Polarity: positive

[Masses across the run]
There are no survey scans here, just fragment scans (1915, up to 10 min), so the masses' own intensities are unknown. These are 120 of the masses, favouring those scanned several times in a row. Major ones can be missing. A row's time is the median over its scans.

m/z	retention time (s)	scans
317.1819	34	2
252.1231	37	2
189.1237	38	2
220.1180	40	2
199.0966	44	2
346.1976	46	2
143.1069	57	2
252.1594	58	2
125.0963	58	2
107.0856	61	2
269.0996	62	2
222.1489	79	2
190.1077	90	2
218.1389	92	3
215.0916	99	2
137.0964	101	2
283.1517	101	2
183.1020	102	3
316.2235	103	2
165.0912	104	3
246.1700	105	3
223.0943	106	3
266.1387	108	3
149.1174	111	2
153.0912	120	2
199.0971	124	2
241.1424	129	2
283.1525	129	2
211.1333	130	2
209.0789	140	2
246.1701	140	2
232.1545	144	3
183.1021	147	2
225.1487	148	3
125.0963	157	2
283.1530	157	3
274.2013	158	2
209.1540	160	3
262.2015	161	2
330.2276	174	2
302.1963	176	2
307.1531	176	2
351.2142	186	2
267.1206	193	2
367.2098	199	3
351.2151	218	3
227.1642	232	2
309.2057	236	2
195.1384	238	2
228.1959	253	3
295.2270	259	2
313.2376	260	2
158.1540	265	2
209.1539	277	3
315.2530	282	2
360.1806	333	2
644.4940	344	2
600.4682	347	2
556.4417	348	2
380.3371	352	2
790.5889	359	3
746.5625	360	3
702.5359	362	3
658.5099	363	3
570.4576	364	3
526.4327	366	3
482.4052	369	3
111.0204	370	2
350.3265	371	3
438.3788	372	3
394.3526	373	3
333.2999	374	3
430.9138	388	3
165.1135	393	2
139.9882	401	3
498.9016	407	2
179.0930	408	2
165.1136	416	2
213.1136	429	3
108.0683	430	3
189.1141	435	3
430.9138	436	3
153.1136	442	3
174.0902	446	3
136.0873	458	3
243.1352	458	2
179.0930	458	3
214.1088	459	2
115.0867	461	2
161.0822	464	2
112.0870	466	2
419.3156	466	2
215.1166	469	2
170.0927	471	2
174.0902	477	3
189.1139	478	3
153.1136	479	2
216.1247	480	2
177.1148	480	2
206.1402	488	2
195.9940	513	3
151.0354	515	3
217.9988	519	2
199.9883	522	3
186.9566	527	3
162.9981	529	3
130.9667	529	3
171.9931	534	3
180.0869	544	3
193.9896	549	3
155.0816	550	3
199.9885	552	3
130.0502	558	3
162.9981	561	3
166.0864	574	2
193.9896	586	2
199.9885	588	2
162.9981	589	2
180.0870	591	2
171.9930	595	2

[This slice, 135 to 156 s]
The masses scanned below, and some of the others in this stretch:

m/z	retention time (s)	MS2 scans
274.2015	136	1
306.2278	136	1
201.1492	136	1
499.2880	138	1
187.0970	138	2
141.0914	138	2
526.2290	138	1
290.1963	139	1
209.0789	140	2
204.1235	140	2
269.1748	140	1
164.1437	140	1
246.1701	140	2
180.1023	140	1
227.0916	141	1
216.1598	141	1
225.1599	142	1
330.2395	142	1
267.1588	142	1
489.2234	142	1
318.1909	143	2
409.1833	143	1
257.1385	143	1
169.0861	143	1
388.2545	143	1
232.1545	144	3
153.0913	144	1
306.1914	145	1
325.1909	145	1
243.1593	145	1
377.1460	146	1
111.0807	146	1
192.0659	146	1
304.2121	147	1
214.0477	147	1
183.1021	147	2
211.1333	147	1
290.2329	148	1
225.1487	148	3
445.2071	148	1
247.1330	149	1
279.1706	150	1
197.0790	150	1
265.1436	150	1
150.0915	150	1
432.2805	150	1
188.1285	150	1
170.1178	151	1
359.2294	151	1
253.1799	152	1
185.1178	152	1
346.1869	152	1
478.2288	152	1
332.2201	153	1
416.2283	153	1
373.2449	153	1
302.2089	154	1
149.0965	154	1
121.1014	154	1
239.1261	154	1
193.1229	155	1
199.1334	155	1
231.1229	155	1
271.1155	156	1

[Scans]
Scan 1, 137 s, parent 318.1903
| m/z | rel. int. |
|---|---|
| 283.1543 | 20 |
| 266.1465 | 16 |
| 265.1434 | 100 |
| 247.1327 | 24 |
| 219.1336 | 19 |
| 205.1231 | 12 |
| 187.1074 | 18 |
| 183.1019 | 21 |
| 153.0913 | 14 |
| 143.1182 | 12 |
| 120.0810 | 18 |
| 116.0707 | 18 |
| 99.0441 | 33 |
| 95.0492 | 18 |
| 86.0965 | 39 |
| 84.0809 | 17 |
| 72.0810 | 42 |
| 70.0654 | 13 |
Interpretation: Ion formula C15H28NO6+; adduct and structure open. This scan alone may not settle the call.
Peaks:
  95.0492 C6H7O+
  99.0441 C5H7O2+
  153.0913 C9H13O2+ (loss of C6H15NO4)
  183.1019 C10H15O3+ (loss of C5H13NO3)
  205.1231 C13H17O2+
  247.1327 C15H19O3+
  265.1434 C15H21O4+ (loss of 2 H2O + NH3)
  283.1543 C15H23O5+ (loss of H2O + NH3)

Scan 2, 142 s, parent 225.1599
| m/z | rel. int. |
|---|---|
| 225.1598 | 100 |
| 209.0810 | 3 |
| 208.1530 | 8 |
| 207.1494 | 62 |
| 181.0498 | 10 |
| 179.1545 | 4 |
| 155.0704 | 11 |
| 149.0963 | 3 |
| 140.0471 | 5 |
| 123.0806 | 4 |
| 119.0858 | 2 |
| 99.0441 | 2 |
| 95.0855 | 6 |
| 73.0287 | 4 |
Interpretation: Likely formula C12H20N2O2 ([M+H]+, ion C12H21N2O2+).
Peaks:
  73.0287 C3H5O2+ (loss of C9H16N2)
  95.0855 C7H11+ (loss of C5H10N2O2)
  123.0806 C8H11O+ (loss of C4H10N2O)
  149.0963 C10H13O+ (loss of C2H8N2O)
  179.1545 C11H19N2+ (loss of CH2O2)
  207.1494 C12H19N2O+ (loss of H2O)
  225.1598 C12H21N2O2+ (precursor)

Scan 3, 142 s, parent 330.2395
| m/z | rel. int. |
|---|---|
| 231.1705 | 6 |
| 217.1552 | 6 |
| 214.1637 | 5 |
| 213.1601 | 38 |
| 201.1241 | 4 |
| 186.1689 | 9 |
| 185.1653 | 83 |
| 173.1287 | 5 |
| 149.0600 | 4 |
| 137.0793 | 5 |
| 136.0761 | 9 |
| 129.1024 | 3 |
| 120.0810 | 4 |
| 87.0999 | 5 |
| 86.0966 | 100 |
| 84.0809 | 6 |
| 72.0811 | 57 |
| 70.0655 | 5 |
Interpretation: Likely formula C16H31N3O4 ([M+H]+, ion C16H32N3O4+).
Structure candidates for C16H31N3O4 [M+H]+, most likely first:
  Leu-Val-Val, CC(C)CC(N)C(=O)NC(C(=O)NC(C(=O)O)C(C)C)C(C)C, p=0.11
  Ile-Val-Val, CCC(C)C(N)C(=O)NC(C(=O)NC(C(=O)O)C(C)C)C(C)C, p=0.05
  Val-Ile-Val, CCC(C)C(NC(=O)C(N)C(C)C)C(=O)NC(C(=O)O)C(C)C, p=0.05
  Val-Leu-Val, CC(C)CC(NC(=O)C(N)C(C)C)C(=O)NC(C(=O)O)C(C)C, p=0.03
  something else, p=0.76
Peaks:
  70.0655 C4H8N+
  72.0811 C4H10N+
  84.0809 C5H10N+
  86.0966 C5H12N+
  136.0761 C8H10NO+
  149.0600 C9H9O2+
  173.1287 C8H17N2O2+ (loss of C8H15NO2)
  185.1653 C10H21N2O+ (loss of C6H11NO3)
  213.1601 C11H21N2O2+ (loss of C5H11NO2)
  217.1552 C10H21N2O3+ (loss of C6H11NO)
  231.1705 C11H23N2O3+ (loss of C5H9NO)

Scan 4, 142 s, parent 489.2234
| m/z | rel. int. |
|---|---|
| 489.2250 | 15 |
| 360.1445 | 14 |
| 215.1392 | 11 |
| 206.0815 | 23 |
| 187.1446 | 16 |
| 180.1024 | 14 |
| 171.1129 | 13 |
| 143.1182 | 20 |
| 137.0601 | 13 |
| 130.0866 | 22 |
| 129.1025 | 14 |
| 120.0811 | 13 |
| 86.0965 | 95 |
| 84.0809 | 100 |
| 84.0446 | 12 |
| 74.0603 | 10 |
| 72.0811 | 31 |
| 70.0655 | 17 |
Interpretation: Formula candidates: C25H33N2O8+, score 0.69. Under C25H33N2O8+: assigned product ions: 360.1445 C19H22NO6+, 215.1392 C10H19N2O3+, 206.0815 C11H12NO3+, 187.1446 C9H19N2O2+, 180.1024 C10H14NO2+, 171.1129 C8H15N2O2+, 143.1182 C7H15N2O+, 137.0601 C8H9O2+, 130.0866 C6H12NO2+, 129.1025 C6H13N2O+, 120.0811 C8H10N+, 86.0965 C5H12N+, 84.0809 C5H10N+, 84.0446 C4H6NO+, 74.0603 C3H8NO+, 72.0811 C4H10N+, 70.0655 C4H8N+.

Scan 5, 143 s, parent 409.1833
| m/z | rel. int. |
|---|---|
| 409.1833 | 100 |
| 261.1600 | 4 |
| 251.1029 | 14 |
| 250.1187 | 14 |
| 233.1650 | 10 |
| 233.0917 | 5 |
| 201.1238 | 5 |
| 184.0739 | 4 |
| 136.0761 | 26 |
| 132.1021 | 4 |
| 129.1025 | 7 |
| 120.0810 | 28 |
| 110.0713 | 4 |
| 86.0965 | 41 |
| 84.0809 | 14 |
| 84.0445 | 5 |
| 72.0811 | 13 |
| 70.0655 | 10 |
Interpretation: Low-mass fragments fit 136.0761 C8H10NO+, 132.1021 C6H14NO2+, 129.1025 C6H13N2O+, 120.0810 C8H10N+, 110.0713 C5H8N3+, 86.0965 C5H12N+, 84.0809 C5H10N+, 84.0445 C4H6NO+, 72.0811 C4H10N+, 70.0655 C4H8N+. Commonly read as 136.0761 (tyrosine immonium), 120.0810 (phenylalanine immonium), 84.0809 (lysine or pipecolate immonium), though other structures fit. Formula candidates: C17H25N6O6+, score 0.32.

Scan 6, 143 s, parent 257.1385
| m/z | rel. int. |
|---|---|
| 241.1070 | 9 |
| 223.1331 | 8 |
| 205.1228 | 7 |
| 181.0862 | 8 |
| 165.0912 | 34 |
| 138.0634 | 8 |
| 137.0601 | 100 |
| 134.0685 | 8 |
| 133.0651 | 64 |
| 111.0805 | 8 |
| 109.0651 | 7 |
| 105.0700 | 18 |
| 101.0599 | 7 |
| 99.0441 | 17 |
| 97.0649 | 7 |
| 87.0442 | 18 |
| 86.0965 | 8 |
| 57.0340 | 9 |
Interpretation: Ion formula C13H21O5+; adduct and structure open.
Peaks:
  57.0340 C3H5O+
  87.0442 C4H7O2+ (loss of C9H14O3)
  97.0649 C6H9O+ (loss of C7H12O4)
  99.0441 C5H7O2+ (loss of C8H14O3)
  101.0599 C5H9O2+ (loss of C8H12O3)
  105.0700 C8H9+ (loss of C5H12O5)
  109.0651 C7H9O+ (loss of C6H12O4)
  111.0805 C7H11O+ (loss of C6H10O4)
  133.0651 C9H9O+
  137.0601 C8H9O2+ (loss of C5H12O3)
  165.0912 C10H13O2+ (loss of C3H8O3)
  181.0862 C10H13O3+ (loss of C3H8O2)
  241.1070 C12H17O5+ (loss of CH4)

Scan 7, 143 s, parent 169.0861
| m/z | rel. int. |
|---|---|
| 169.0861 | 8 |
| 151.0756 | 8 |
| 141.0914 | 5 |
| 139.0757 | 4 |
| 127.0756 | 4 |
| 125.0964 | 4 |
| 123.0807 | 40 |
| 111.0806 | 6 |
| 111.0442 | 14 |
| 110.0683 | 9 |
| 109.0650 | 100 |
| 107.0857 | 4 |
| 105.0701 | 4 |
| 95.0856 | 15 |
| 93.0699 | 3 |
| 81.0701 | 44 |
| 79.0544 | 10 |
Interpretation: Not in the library, but it fragments like 4-hydroxy-3-methylbenzoic acid (Cc1cc(C(=O)O)ccc1O) offset by +16.0313 = +CH4. Ion C9H13O3+, neutral C9H12O3. Treat the relationship as a lead only.
Peaks:
  79.0544 C6H7+ (loss of C3H6O3)
  81.0701 C6H9+ (loss of C3H4O3)
  93.0699 C7H9+ (loss of C2H4O3)
  95.0856 C7H11+ (loss of C2H2O3)
  107.0857 C8H11+ (loss of CH2O3)
  109.0650 C7H9O+ (loss of C2H4O2)
  111.0442 C6H7O2+ (loss of C3H6O)
  111.0806 C7H11O+ (loss of C2H2O2)
  123.0807 C8H11O+ (loss of CH2O2)
  125.0964 C8H13O+ (loss of CO2)
  127.0756 C7H11O2+ (loss of C2H2O)
  141.0914 C8H13O2+ (loss of CO)
  151.0756 C9H11O2+ (loss of H2O)
  169.0861 C9H13O3+ (precursor)

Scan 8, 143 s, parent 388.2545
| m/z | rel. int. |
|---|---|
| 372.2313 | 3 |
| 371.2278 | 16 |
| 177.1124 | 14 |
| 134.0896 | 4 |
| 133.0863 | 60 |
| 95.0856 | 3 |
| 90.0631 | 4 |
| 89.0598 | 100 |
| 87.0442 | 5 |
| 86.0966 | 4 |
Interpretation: Likely Octaethylene glycol, OCCOCCOCCOCCOCCOCCOCCOCCO (C16H34O9, [M+NH4]+). Class: Organooxygen compounds.
Structure candidates for C16H34O9 [M+NH4]+, most likely first:
  Octaethylene glycol, OCCOCCOCCOCCOCCOCCOCCOCCO, p=0.89
  something else, p=0.11
Peaks:
  87.0442 C4H7O2+
  89.0598 C4H9O2+ from *CCOCCO
  133.0863 C6H13O3+ from *CCOCCOCCO
  177.1124 C8H17O4+ from *CCOCCOCCOCCO
  371.2278 C16H35O9+ (loss of NH3)

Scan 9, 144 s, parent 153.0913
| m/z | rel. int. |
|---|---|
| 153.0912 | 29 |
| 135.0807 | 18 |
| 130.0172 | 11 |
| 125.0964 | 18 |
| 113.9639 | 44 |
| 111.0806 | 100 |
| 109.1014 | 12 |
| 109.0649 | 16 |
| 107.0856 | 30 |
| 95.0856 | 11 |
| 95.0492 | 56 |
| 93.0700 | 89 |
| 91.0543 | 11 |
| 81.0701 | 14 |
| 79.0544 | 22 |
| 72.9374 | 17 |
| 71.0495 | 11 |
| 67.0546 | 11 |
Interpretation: Ion formula C9H13O2+; adduct and structure open.
Peaks:
  67.0546 C5H7+ (loss of C4H6O2)
  71.0495 C4H7O+ (loss of C5H6O)
  79.0544 C6H7+ (loss of C3H6O2)
  81.0701 C6H9+ (loss of C3H4O2)
  91.0543 C7H7+ (loss of C2H6O2)
  93.0700 C7H9+ (loss of C2H4O2)
  95.0492 C6H7O+ (loss of C3H6O)
  95.0856 C7H11+ (loss of C2H2O2)
  107.0856 C8H11+ (loss of CH2O2)
  109.0649 C7H9O+ (loss of C2H4O)
  109.1014 C8H13+ (loss of CO2)
  111.0806 C7H11O+ (loss of C2H2O)
  125.0964 C8H13O+ (loss of CO)
  135.0807 C9H11O+ (loss of H2O)
  153.0912 C9H13O2+ (precursor)

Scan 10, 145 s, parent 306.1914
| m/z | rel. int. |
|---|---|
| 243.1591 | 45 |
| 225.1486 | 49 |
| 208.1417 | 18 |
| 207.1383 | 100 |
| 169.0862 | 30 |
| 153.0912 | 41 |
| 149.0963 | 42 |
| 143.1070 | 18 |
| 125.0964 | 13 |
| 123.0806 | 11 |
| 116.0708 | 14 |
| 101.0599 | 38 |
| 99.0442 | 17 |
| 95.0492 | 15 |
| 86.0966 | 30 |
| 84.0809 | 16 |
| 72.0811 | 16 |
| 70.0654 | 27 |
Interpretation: Ion formula C14H28NO6+; adduct and structure open.
Peaks:
  95.0492 C6H7O+
  99.0442 C5H7O2+
  101.0599 C5H9O2+
  123.0806 C8H11O+
  125.0964 C8H13O+ (loss of C6H15NO5)
  143.1070 C8H15O2+ (loss of C6H13NO4)
  149.0963 C10H13O+
  153.0912 C9H13O2+
  207.1383 C13H19O2+
  225.1486 C13H21O3+
  243.1591 C13H23O4+ (loss of CH5NO2)

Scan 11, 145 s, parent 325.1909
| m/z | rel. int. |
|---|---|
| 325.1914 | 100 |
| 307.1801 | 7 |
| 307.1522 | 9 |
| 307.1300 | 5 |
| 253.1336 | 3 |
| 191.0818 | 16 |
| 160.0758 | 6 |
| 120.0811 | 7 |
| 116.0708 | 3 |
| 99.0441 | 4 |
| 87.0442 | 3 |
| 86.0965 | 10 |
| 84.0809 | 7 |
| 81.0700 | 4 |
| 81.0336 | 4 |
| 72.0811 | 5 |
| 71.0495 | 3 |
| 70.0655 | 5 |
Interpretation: Best ion formula, uncertain: C20H25N2O2+.
Peaks:
  70.0655 C4H8N+
  71.0495 C4H7O+
  72.0811 C4H10N+
  81.0336 C5H5O+
  81.0700 C6H9+
  84.0809 C5H10N+
  86.0965 C5H12N+
  87.0442 C4H7O2+
  99.0441 C5H7O2+
  116.0708 C5H10NO2+
  120.0811 C8H10N+
  160.0758 C10H10NO+ (loss of C10H15NO)
  191.0818 C10H11N2O2+ (loss of C10H14)
  253.1336 C16H17N2O+ (loss of C4H8O)
  307.1801 C20H23N2O+ (loss of H2O)
  325.1914 C20H25N2O2+ (precursor)

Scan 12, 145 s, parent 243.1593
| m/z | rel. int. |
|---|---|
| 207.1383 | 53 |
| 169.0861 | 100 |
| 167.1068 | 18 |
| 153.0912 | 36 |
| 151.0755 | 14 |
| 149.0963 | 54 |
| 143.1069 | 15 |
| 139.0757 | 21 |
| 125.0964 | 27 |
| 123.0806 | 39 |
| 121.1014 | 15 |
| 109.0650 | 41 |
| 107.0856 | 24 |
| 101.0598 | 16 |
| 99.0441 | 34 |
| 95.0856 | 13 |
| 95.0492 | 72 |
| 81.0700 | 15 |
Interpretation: Neutral losses: 2 H2O to 207.1383. Low-mass fragments fit 143.1069 C8H15O2+, 139.0757 C8H11O2+, 125.0964 C8H13O+, 123.0806 C8H11O+, 121.1014 C9H13+, 109.0650 C7H9O+, 107.0856 C8H11+, 101.0598 C5H9O2+, 99.0441 C5H7O2+, 95.0856 C7H11+, 95.0492 C6H7O+, 81.0700 C6H9+.

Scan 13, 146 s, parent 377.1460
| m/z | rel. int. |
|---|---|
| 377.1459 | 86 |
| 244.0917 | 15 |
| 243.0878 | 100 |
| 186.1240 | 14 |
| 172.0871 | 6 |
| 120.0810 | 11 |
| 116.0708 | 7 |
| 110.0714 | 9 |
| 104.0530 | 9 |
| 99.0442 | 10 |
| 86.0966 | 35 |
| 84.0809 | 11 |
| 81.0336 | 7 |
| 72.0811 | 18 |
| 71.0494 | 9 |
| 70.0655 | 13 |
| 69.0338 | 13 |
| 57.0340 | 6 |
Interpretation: Likely Riboflavin, Cc1cc2nc3c(=O)[nH]c(=O)nc-3n(CC(O)C(O)C(O)CO)c2cc1C (C17H20N4O6, [M+H]+). Class: Pteridines and derivatives.
Structure candidates for C17H20N4O6 [M+H]+, most likely first:
  Riboflavin, Cc1cc2nc3c(=O)[nH]c(=O)nc-3n(CC(O)C(O)C(O)CO)c2cc1C, p=0.84
  something else, p=0.16
Peaks:
  57.0340 C3H5O+
  69.0338 C4H5O+
  70.0655 C4H8N+
  71.0494 C4H7O+
  72.0811 C4H10N+
  81.0336 C5H5O+
  84.0809 C5H10N+
  86.0966 C5H12N+
  99.0442 C5H7O2+
  110.0714 C5H8N3+
  116.0708 C5H10NO2+
  120.0810 C8H10N+
  172.0871 C10H10N3+
  186.1240 C8H16N3O2+ (loss of C9H5NO4)
  243.0878 C12H11N4O2+ from *n1c2nc(=O)[nH]c(=O)c-2nc2cc(C)c(C)cc21
  377.1459 C17H21N4O6+ (precursor)

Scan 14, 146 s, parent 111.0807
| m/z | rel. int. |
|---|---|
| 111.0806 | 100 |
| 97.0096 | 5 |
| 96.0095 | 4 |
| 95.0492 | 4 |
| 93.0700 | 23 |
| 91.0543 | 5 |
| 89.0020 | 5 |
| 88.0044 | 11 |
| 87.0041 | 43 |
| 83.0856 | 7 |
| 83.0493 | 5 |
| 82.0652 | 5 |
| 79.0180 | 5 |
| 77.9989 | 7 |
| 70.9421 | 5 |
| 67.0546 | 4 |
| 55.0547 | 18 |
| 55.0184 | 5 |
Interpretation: Ion formula C7H11O+; adduct and structure open. This scan alone may not settle the call.

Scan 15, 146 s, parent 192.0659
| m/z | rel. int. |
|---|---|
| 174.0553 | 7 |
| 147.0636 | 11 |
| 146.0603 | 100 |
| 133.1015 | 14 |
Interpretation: Tentatively 5-hydroxyindole-3-acetic acid, O=C(O)Cc1c[nH]c2ccc(O)cc12 (C10H9NO3, [M+H]+). Class: Indoles and derivatives.
Structure candidates for C10H9NO3 [M+H]+, most likely first:
  5-hydroxyindole-3-acetic acid, O=C(O)Cc1c[nH]c2ccc(O)cc12, p=0.56
  (2-oxo-2,3-dihydro-1H-indol-3-yl)acetic acid, O=C(O)CC1C(O)=Nc2ccccc21, p=0.07
  something else, p=0.37
Peaks:
  146.0603 C9H8NO+ (loss of CH2O2)
  174.0553 C10H8NO2+ (loss of H2O)

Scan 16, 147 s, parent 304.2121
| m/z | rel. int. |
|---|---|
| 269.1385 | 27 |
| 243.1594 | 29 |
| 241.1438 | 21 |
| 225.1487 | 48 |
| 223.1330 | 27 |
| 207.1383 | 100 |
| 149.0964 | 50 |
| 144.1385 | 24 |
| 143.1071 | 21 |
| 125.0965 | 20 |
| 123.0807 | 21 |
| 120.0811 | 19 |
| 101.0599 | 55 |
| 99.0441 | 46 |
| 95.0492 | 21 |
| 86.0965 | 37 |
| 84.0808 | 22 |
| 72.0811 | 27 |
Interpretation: Best ion formula, uncertain: C15H30NO5+.
Peaks:
  95.0492 C6H7O+
  99.0441 C5H7O2+
  101.0599 C5H9O2+
  123.0807 C8H11O+
  125.0965 C8H13O+ (loss of C7H17NO4)
  143.1071 C8H15O2+ (loss of C7H15NO3)
  149.0964 C10H13O+
  207.1383 C13H19O2+
  223.1330 C13H19O3+
  225.1487 C13H21O3+
  241.1438 C13H21O4+
  243.1594 C13H23O4+ (loss of C2H7NO)

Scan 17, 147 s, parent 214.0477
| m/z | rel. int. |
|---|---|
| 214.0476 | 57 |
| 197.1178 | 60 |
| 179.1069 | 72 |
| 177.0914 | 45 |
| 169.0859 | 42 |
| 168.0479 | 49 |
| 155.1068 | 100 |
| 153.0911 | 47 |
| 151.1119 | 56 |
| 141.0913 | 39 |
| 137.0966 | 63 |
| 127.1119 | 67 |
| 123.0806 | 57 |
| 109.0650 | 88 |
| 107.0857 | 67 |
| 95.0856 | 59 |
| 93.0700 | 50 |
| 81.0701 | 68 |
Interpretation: Comes out with scan 15, and the two masses fit one molecule, C10H9NO3, as [M+H]+ there and [M+Na]+ here. The ion is then C10H9NNaO3+.

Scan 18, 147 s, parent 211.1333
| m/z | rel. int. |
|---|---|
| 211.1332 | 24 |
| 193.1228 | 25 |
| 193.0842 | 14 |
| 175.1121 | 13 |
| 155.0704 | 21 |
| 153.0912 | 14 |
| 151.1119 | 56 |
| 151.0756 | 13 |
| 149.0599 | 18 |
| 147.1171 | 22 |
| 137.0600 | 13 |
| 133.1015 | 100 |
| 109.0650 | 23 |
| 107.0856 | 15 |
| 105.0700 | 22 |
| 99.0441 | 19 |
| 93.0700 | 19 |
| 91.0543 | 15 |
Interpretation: C12H18O3, [M+H]+: Jasmonic acid or an isomer (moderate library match). C1(CC(=O)O)CCC(=O)C1CC=CCC. Belongs to Fatty Acyls.
Peaks:
  91.0543 C7H7+ (loss of C5H12O3)
  93.0700 C7H9+ (loss of C5H10O3)
  105.0700 C8H9+ (loss of C4H10O3)
  107.0856 C8H11+ (loss of C4H8O3)
  109.0650 C7H9O+ (loss of C5H10O2)
  133.1015 C10H13+ (loss of C2H6O3)
  137.0600 C8H9O2+ (loss of C4H10O)
  147.1171 C11H15+ (loss of CH2O2 + H2O)
  151.0756 C9H11O2+ (loss of C3H8O)
  151.1119 C10H15O+ (loss of C2H4O2)
  155.0704 C8H11O3+ (loss of C4H8)
  175.1121 C12H15O+ (loss of 2 H2O)
  193.1228 C12H17O2+ (loss of H2O)
  211.1332 C12H19O3+ (precursor)

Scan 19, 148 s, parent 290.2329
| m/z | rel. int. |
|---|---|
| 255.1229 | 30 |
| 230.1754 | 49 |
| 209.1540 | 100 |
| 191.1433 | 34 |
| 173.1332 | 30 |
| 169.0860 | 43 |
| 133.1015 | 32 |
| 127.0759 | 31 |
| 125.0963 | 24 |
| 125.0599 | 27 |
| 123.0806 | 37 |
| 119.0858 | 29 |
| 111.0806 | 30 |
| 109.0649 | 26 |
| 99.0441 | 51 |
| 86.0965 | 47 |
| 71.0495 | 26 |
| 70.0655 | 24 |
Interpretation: Best ion formula, uncertain: C15H32NO4+.
Peaks:
  70.0655 C4H8N+
  71.0495 C4H7O+
  86.0965 C5H12N+
  99.0441 C5H7O2+
  109.0649 C7H9O+
  111.0806 C7H11O+
  119.0858 C9H11+
  123.0806 C8H11O+
  125.0599 C7H9O2+
  125.0963 C8H13O+
  127.0759 C7H11O2+
  133.1015 C10H13+
  173.1332 C13H17+
  191.1433 C13H19O+
  209.1540 C13H21O2+
  230.1754 C12H24NO3+ (loss of C3H8O)

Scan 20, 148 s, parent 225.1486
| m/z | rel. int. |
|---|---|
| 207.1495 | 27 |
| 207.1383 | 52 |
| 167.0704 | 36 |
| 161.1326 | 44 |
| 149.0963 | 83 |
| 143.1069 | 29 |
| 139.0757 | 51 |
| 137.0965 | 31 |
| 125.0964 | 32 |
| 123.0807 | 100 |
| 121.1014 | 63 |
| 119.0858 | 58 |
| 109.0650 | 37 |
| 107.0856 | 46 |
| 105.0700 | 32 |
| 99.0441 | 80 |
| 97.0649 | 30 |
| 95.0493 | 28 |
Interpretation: Ion formula C13H21O3+; adduct and structure open.
Peaks:
  95.0493 C6H7O+ (loss of C7H14O2)
  97.0649 C6H9O+ (loss of C7H12O2)
  99.0441 C5H7O2+ (loss of C8H14O)
  105.0700 C8H9+ (loss of C5H12O3)
  107.0856 C8H11+ (loss of C5H10O3)
  109.0650 C7H9O+ (loss of C6H12O2)
  119.0858 C9H11+ (loss of C4H10O3)
  121.1014 C9H13+ (loss of C4H8O3)
  123.0807 C8H11O+ (loss of C5H10O2)
  125.0964 C8H13O+ (loss of C5H8O2)
  137.0965 C9H13O+ (loss of C4H8O2)
  139.0757 C8H11O2+ (loss of C5H10O)
  143.1069 C8H15O2+ (loss of C5H6O)
  149.0963 C10H13O+ (loss of C3H8O2)
  161.1326 C12H17+ (loss of CH2O2 + H2O)
  167.0704 C9H11O3+ (loss of C4H10)
  207.1383 C13H19O2+ (loss of H2O)

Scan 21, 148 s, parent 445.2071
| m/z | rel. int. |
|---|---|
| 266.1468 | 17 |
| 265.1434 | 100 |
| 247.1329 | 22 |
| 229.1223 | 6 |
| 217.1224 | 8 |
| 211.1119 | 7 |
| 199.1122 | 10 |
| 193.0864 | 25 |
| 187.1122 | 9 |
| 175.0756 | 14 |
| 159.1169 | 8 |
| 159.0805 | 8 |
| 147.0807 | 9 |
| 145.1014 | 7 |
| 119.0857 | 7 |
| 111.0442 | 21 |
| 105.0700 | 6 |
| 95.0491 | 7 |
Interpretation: [M+H]+ of C21H32O10; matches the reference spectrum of C(C(=O)O)=C(C)C=CC1(O)C2(C)COC1(C)CC(OC1OC(CO)C(O)C(O)C1O)C2. A positional isomer or stereoisomer could give the same spectrum. (Lipids and lipid-like molecules / Prenol lipids).
Peaks:
  95.0491 C6H7O+
  105.0700 C8H9+
  111.0442 C6H7O2+
  119.0857 C9H11+
  145.1014 C11H13+
  147.0807 C10H11O+
  159.0805 C11H11O+
  159.1169 C12H15+
  175.0756 C11H11O2+
  187.1122 C13H15O+
  193.0864 C11H13O3+
  199.1122 C14H15O+
  211.1119 C15H15O+
  217.1224 C14H17O2+
  229.1223 C15H17O2+
  247.1329 C15H19O3+ (loss of C6H14O7)
  265.1434 C15H21O4+ (loss of C6H12O6)

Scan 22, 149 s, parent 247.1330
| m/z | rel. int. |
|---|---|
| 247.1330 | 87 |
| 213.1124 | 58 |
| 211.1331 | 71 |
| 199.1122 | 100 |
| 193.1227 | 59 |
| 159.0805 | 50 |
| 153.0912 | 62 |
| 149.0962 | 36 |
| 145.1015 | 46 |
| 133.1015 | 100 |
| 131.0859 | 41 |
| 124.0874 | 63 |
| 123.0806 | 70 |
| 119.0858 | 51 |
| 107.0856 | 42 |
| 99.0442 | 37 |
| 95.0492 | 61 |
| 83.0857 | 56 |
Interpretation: Ion formula C15H19O3+; adduct and structure open.
Peaks:
  83.0857 C6H11+ (loss of C9H8O3)
  95.0492 C6H7O+ (loss of C9H12O2)
  99.0442 C5H7O2+ (loss of C10H12O)
  107.0856 C8H11+ (loss of C7H8O3)
  119.0858 C9H11+ (loss of C6H8O3)
  123.0806 C8H11O+ (loss of C7H8O2)
  131.0859 C10H11+ (loss of C5H8O3)
  133.1015 C10H13+ (loss of C5H6O3)
  145.1015 C11H13+ (loss of C4H6O3)
  149.0962 C10H13O+ (loss of C5H6O2)
  153.0912 C9H13O2+ (loss of C6H6O)
  159.0805 C11H11O+ (loss of C4H8O2)
  193.1227 C12H17O2+ (loss of C3H2O)
  199.1122 C14H15O+ (loss of CH4O2)
  247.1330 C15H19O3+ (precursor)

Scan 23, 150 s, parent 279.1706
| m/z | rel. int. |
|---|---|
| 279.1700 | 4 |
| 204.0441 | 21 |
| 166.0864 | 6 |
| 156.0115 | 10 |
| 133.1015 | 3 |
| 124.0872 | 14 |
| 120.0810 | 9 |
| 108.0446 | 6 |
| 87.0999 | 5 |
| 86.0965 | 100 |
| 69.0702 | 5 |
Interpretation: Likely formula C15H22N2O3 ([M+H]+, ion C15H23N2O3+). Class: Carboxylic acids and derivatives.
Structure candidates for C15H22N2O3 [M+H]+, most likely first:
  H-Ile-Phe, CCC(C)C(N)C(=O)NC(Cc1ccccc1)C(=O)O, p=0.16
  H-Leu-Phe-OH, CC(C)CC(N)C(=O)NC(Cc1ccccc1)C(=O)O, p=0.12
  something else, p=0.72
Peaks:
  69.0702 C5H9+
  86.0965 C5H12N+ (loss of C10H11NO3)
  108.0446 C6H6NO+ (loss of C9H17NO2)
  120.0810 C8H10N+ (loss of C7H13NO3)
  166.0864 C9H12NO2+ (loss of C6H11NO)
  279.1700 C15H23N2O3+ (precursor)

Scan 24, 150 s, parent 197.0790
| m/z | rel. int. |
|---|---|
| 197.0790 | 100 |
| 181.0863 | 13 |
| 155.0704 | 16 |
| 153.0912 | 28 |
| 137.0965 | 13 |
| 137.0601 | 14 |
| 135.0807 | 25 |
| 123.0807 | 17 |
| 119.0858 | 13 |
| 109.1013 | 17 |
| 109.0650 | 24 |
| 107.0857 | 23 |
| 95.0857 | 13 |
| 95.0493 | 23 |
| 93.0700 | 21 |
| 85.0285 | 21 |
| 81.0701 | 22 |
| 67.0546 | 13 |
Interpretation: Best ion formula, uncertain: C8H14NaO4+. This scan alone may not settle the call.
Peaks:
  67.0546 C5H7+ (loss of C3H7NaO4)
  81.0701 C6H9+ (loss of C2H5NaO4)
  85.0285 C4H5O2+ (loss of C4H9NaO2)
  93.0700 C7H9+
  95.0493 C6H7O+
  95.0857 C7H11+ (loss of CH3NaO4)
  109.0650 C7H9O+
  123.0807 C8H11O+
  137.0601 C8H9O2+
  155.0704 C8H11O3+
  197.0790 C8H14NaO4+ (precursor)

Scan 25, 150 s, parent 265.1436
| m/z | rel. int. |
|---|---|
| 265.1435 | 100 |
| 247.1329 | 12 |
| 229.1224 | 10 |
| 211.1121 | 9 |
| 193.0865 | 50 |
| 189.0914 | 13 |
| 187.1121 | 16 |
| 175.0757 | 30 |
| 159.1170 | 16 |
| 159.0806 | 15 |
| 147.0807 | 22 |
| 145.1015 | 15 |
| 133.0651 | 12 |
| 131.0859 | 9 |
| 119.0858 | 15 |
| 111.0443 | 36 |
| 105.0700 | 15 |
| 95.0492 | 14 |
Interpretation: Ion formula C15H21O4+; adduct and structure open. Possibly formed in the source.
Peaks:
  95.0492 C6H7O+ (loss of C9H14O3)
  105.0700 C8H9+ (loss of C7H12O4)
  111.0443 C6H7O2+ (loss of C9H14O2)
  119.0858 C9H11+ (loss of C6H10O4)
  131.0859 C10H11+ (loss of C5H10O4)
  133.0651 C9H9O+ (loss of C6H12O3)
  145.1015 C11H13+ (loss of C4H8O4)
  147.0807 C10H11O+ (loss of C5H10O3)
  159.0806 C11H11O+ (loss of C4H10O3)
  159.1170 C12H15+ (loss of C3H6O4)
  175.0757 C11H11O2+ (loss of C4H10O2)
  187.1121 C13H15O+ (loss of C2H6O3)
  189.0914 C12H13O2+ (loss of C3H8O2)
  193.0865 C11H13O3+ (loss of C4H8O)
  211.1121 C15H15O+ (loss of 3 H2O)
  229.1224 C15H17O2+ (loss of 2 H2O)
  247.1329 C15H19O3+ (loss of H2O)
  265.1435 C15H21O4+ (precursor)

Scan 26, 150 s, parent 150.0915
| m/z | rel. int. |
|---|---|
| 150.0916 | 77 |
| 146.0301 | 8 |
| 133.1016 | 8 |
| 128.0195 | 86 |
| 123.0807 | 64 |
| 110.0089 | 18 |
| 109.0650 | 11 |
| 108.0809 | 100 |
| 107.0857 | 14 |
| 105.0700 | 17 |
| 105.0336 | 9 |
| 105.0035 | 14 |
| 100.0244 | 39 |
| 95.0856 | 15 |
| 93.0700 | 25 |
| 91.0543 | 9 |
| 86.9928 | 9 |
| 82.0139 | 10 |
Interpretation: Likely formula C9H11NO ([M+H]+, ion C9H12NO+).
Structure candidates for C9H11NO [M+H]+, most likely first:
  4`-Methylacetanilide, CC(=O)Nc1ccc(C)cc1, p=0.09
  2`-Methylacetanilide, CC(=O)Nc1ccccc1C, p=0.03
  something else, p=0.88
Peaks:
  91.0543 C7H7+ (loss of C2H5NO)
  93.0700 C7H9+ (loss of C2H3NO)
  95.0856 C7H11+ (loss of C2HNO)
  105.0336 C7H5O+ (loss of C2H7N)
  105.0700 C8H9+ (loss of CH3NO)
  107.0857 C8H11+ (loss of HNCO)
  108.0809 C7H10N+ (loss of C2H2O)
  109.0650 C7H9O+ (loss of C2H3N)
  123.0807 C8H11O+ (loss of HCN)
  150.0916 C9H12NO+ (precursor)

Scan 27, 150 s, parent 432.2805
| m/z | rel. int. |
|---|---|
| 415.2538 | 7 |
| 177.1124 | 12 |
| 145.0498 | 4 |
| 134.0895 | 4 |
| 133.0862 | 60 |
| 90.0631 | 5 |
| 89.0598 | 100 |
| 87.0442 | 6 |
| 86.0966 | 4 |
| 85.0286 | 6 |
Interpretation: Likely Nonaethylene glycol, OCCOCCOCCOCCOCCOCCOCCOCCOCCO (C18H38O10, [M+NH4]+).
Structure candidates for C18H38O10 [M+NH4]+, most likely first:
  Nonaethylene glycol, OCCOCCOCCOCCOCCOCCOCCOCCOCCO, p=0.86
  something else, p=0.14
Peaks:
  85.0286 C4H5O2+
  87.0442 C4H7O2+
  89.0598 C4H9O2+ from *CCOCCO
  133.0862 C6H13O3+ from *CCOCCOCCO
  145.0498 C6H9O4+
  177.1124 C8H17O4+ from *CCOCCOCCOCCO
  415.2538 C18H39O10+ (loss of NH3)

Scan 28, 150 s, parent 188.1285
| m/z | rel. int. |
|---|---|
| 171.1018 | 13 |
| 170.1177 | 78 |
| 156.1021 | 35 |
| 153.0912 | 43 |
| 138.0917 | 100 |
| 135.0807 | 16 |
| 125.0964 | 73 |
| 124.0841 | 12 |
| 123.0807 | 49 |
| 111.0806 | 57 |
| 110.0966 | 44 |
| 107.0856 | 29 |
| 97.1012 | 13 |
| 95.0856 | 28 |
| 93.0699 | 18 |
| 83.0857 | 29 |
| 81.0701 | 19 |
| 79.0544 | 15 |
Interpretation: Ion formula C9H18NO3+; adduct and structure open.
Peaks:
  79.0544 C6H7+
  81.0701 C6H9+ (loss of C3H9NO3)
  83.0857 C6H11+ (loss of C3H7NO3)
  93.0699 C7H9+
  95.0856 C7H11+ (loss of C2H7NO3)
  97.1012 C7H13+ (loss of C2H5NO3)
  107.0856 C8H11+
  110.0966 C7H12N+ (loss of C2H6O3)
  111.0806 C7H11O+ (loss of C2H7NO2)
  123.0807 C8H11O+
  125.0964 C8H13O+ (loss of CH5NO2)
  135.0807 C9H11O+ (loss of 2 H2O + NH3)
  138.0917 C8H12NO+
  153.0912 C9H13O2+ (loss of H2O + NH3)
  156.1021 C8H14NO2+ (loss of CH4O)
  170.1177 C9H16NO2+ (loss of H2O)
  171.1018 C9H15O3+ (loss of NH3)

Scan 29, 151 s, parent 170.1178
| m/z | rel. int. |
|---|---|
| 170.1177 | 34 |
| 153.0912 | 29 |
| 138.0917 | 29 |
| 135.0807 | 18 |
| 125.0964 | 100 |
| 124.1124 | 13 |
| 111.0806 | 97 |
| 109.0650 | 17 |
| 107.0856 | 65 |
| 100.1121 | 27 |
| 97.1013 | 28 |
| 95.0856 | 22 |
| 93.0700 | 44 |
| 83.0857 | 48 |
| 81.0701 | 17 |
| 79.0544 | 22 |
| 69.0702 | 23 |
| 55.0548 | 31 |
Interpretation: Ion formula C9H16NO2+; adduct and structure open.
Peaks:
  55.0548 C4H7+ (loss of C5H9NO2)
  69.0702 C5H9+ (loss of C4H7NO2)
  79.0544 C6H7+ (loss of C3H9NO2)
  81.0701 C6H9+ (loss of C3H7NO2)
  83.0857 C6H11+ (loss of C3H5NO2)
  93.0700 C7H9+ (loss of C2H7NO2)
  95.0856 C7H11+ (loss of C2H5NO2)
  97.1013 C7H13+ (loss of C2H3NO2)
  100.1121 C6H14N+ (loss of C3H2O2)
  107.0856 C8H11+ (loss of CH5NO2)
  109.0650 C7H9O+ (loss of C2H7NO)
  111.0806 C7H11O+ (loss of C2H5NO)
  124.1124 C8H14N+ (loss of CH2O2)
  125.0964 C8H13O+ (loss of CH3NO)
  135.0807 C9H11O+ (loss of H2O + NH3)
  138.0917 C8H12NO+ (loss of CH4O)
  153.0912 C9H13O2+ (loss of NH3)
  170.1177 C9H16NO2+ (precursor)

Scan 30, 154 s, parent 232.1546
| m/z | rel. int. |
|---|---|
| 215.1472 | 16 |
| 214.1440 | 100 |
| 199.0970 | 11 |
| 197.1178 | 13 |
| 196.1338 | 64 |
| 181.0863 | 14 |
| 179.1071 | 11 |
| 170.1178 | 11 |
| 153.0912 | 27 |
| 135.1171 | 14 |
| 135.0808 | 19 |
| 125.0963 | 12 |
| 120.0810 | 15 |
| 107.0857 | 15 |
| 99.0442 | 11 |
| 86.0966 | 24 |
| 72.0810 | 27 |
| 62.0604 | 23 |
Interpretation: Ion formula C11H22NO4+; adduct and structure open.
Peaks:
  62.0604 C2H8NO+ (loss of C9H14O3)
  72.0810 C4H10N+ (loss of C7H12O4)
  86.0966 C5H12N+ (loss of C6H10O4)
  99.0442 C5H7O2+ (loss of C6H15NO2)
  107.0857 C8H11+
  120.0810 C8H10N+
  125.0963 C8H13O+ (loss of C3H9NO3)
  135.0808 C9H11O+
  135.1171 C10H15+
  153.0912 C9H13O2+
  170.1178 C9H16NO2+ (loss of C2H6O2)
  179.1071 C11H15O2+ (loss of 2 H2O + NH3)
  196.1338 C11H18NO2+ (loss of 2 H2O)
  197.1178 C11H17O3+ (loss of H2O + NH3)
  214.1440 C11H20NO3+ (loss of H2O)

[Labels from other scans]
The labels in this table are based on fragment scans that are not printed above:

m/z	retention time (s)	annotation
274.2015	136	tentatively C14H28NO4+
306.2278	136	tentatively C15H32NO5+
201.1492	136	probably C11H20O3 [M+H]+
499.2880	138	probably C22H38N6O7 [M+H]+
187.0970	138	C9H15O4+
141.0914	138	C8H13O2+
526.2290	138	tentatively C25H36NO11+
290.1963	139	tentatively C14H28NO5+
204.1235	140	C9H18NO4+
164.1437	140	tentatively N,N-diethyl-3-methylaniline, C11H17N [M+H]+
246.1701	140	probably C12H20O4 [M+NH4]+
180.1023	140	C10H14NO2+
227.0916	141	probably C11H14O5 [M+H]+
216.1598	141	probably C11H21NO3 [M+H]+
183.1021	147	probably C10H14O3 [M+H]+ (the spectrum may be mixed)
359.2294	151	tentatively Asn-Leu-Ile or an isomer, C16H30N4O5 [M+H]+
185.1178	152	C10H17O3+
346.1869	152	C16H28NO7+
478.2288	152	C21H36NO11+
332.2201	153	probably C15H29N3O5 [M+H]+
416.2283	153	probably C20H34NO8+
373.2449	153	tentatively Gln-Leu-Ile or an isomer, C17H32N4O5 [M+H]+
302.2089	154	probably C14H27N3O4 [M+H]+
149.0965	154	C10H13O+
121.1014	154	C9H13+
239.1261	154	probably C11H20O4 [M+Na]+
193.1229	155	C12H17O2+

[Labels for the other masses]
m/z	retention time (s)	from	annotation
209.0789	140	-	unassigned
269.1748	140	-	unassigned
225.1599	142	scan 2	probably C12H20N2O2 [M+H]+
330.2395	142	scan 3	probably C16H31N3O4 [M+H]+
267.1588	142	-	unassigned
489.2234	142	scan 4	unassigned
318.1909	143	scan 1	probably C15H28NO6+
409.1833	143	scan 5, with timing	probably [M+K]+ of the molecule that gives 388.2545 (likely Octaethylene glycol), usually a lab contaminant
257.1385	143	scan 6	C13H21O5+
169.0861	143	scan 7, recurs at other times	C9H13O3+ (perhaps background, or a peak's tail)
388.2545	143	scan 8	likely Octaethylene glycol, C16H34O9 [M+NH4]+, usually a lab contaminant
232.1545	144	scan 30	C11H22NO4+
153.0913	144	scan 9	C9H13O2+
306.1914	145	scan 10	C14H28NO6+
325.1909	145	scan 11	tentatively C20H25N2O2+
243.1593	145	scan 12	unassigned
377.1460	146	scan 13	likely Riboflavin, C17H20N4O6 [M+H]+
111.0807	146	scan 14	probably C7H11O+
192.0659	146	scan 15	tentatively 5-hydroxyindole-3-acetic acid, C10H9NO3 [M+H]+
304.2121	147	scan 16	tentatively C15H30NO5+
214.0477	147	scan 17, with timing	probably [M+Na]+ of the molecule that gives 192.0659 (tentatively 5-hydroxyindole-3-acetic acid)
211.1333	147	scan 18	tentatively Jasmonic acid or an isomer, C12H18O3 [M+H]+
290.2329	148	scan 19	tentatively C15H32NO4+
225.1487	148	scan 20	C13H21O3+
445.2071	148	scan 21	putatively CC(C=CC1(O)C2(C)COC1(C)CC(OC1OC(CO)C(O)C(O)C1O)C2)=CC(=O)O or an isomer, C21H32O10 [M+H]+
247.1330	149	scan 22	C15H19O3+
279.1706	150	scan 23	probably C15H22N2O3 [M+H]+
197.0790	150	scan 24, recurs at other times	tentatively C8H14NaO4+ (perhaps background, or a peak's tail)
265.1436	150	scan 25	C15H21O4+
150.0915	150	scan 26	probably C9H11NO [M+H]+
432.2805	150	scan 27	likely Nonaethylene glycol, C18H38O10 [M+NH4]+, usually a lab contaminant
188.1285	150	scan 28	C9H18NO3+
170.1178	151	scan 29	C9H16NO2+
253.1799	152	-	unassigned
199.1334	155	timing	probably [M+H-H2O]+ of the molecule that gives 239.1261 (C11H20O4)
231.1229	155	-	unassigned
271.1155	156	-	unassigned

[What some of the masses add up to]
- At 143 s, 2 masses probably come from one molecule, likely Octaethylene glycol (C16H34O9), usually a lab contaminant: 388.2545 [M+NH4]+ and 409.1833 [M+K]+.
- At 146 s, 2 masses probably come from one molecule, tentatively 5-hydroxyindole-3-acetic acid (C10H9NO3): 192.0659 [M+H]+ and 214.0477 [M+Na]+.
- At 154 s, 2 masses probably come from one molecule, C11H20O4: 239.1261 [M+Na]+ and 199.1334 [M+H-H2O]+.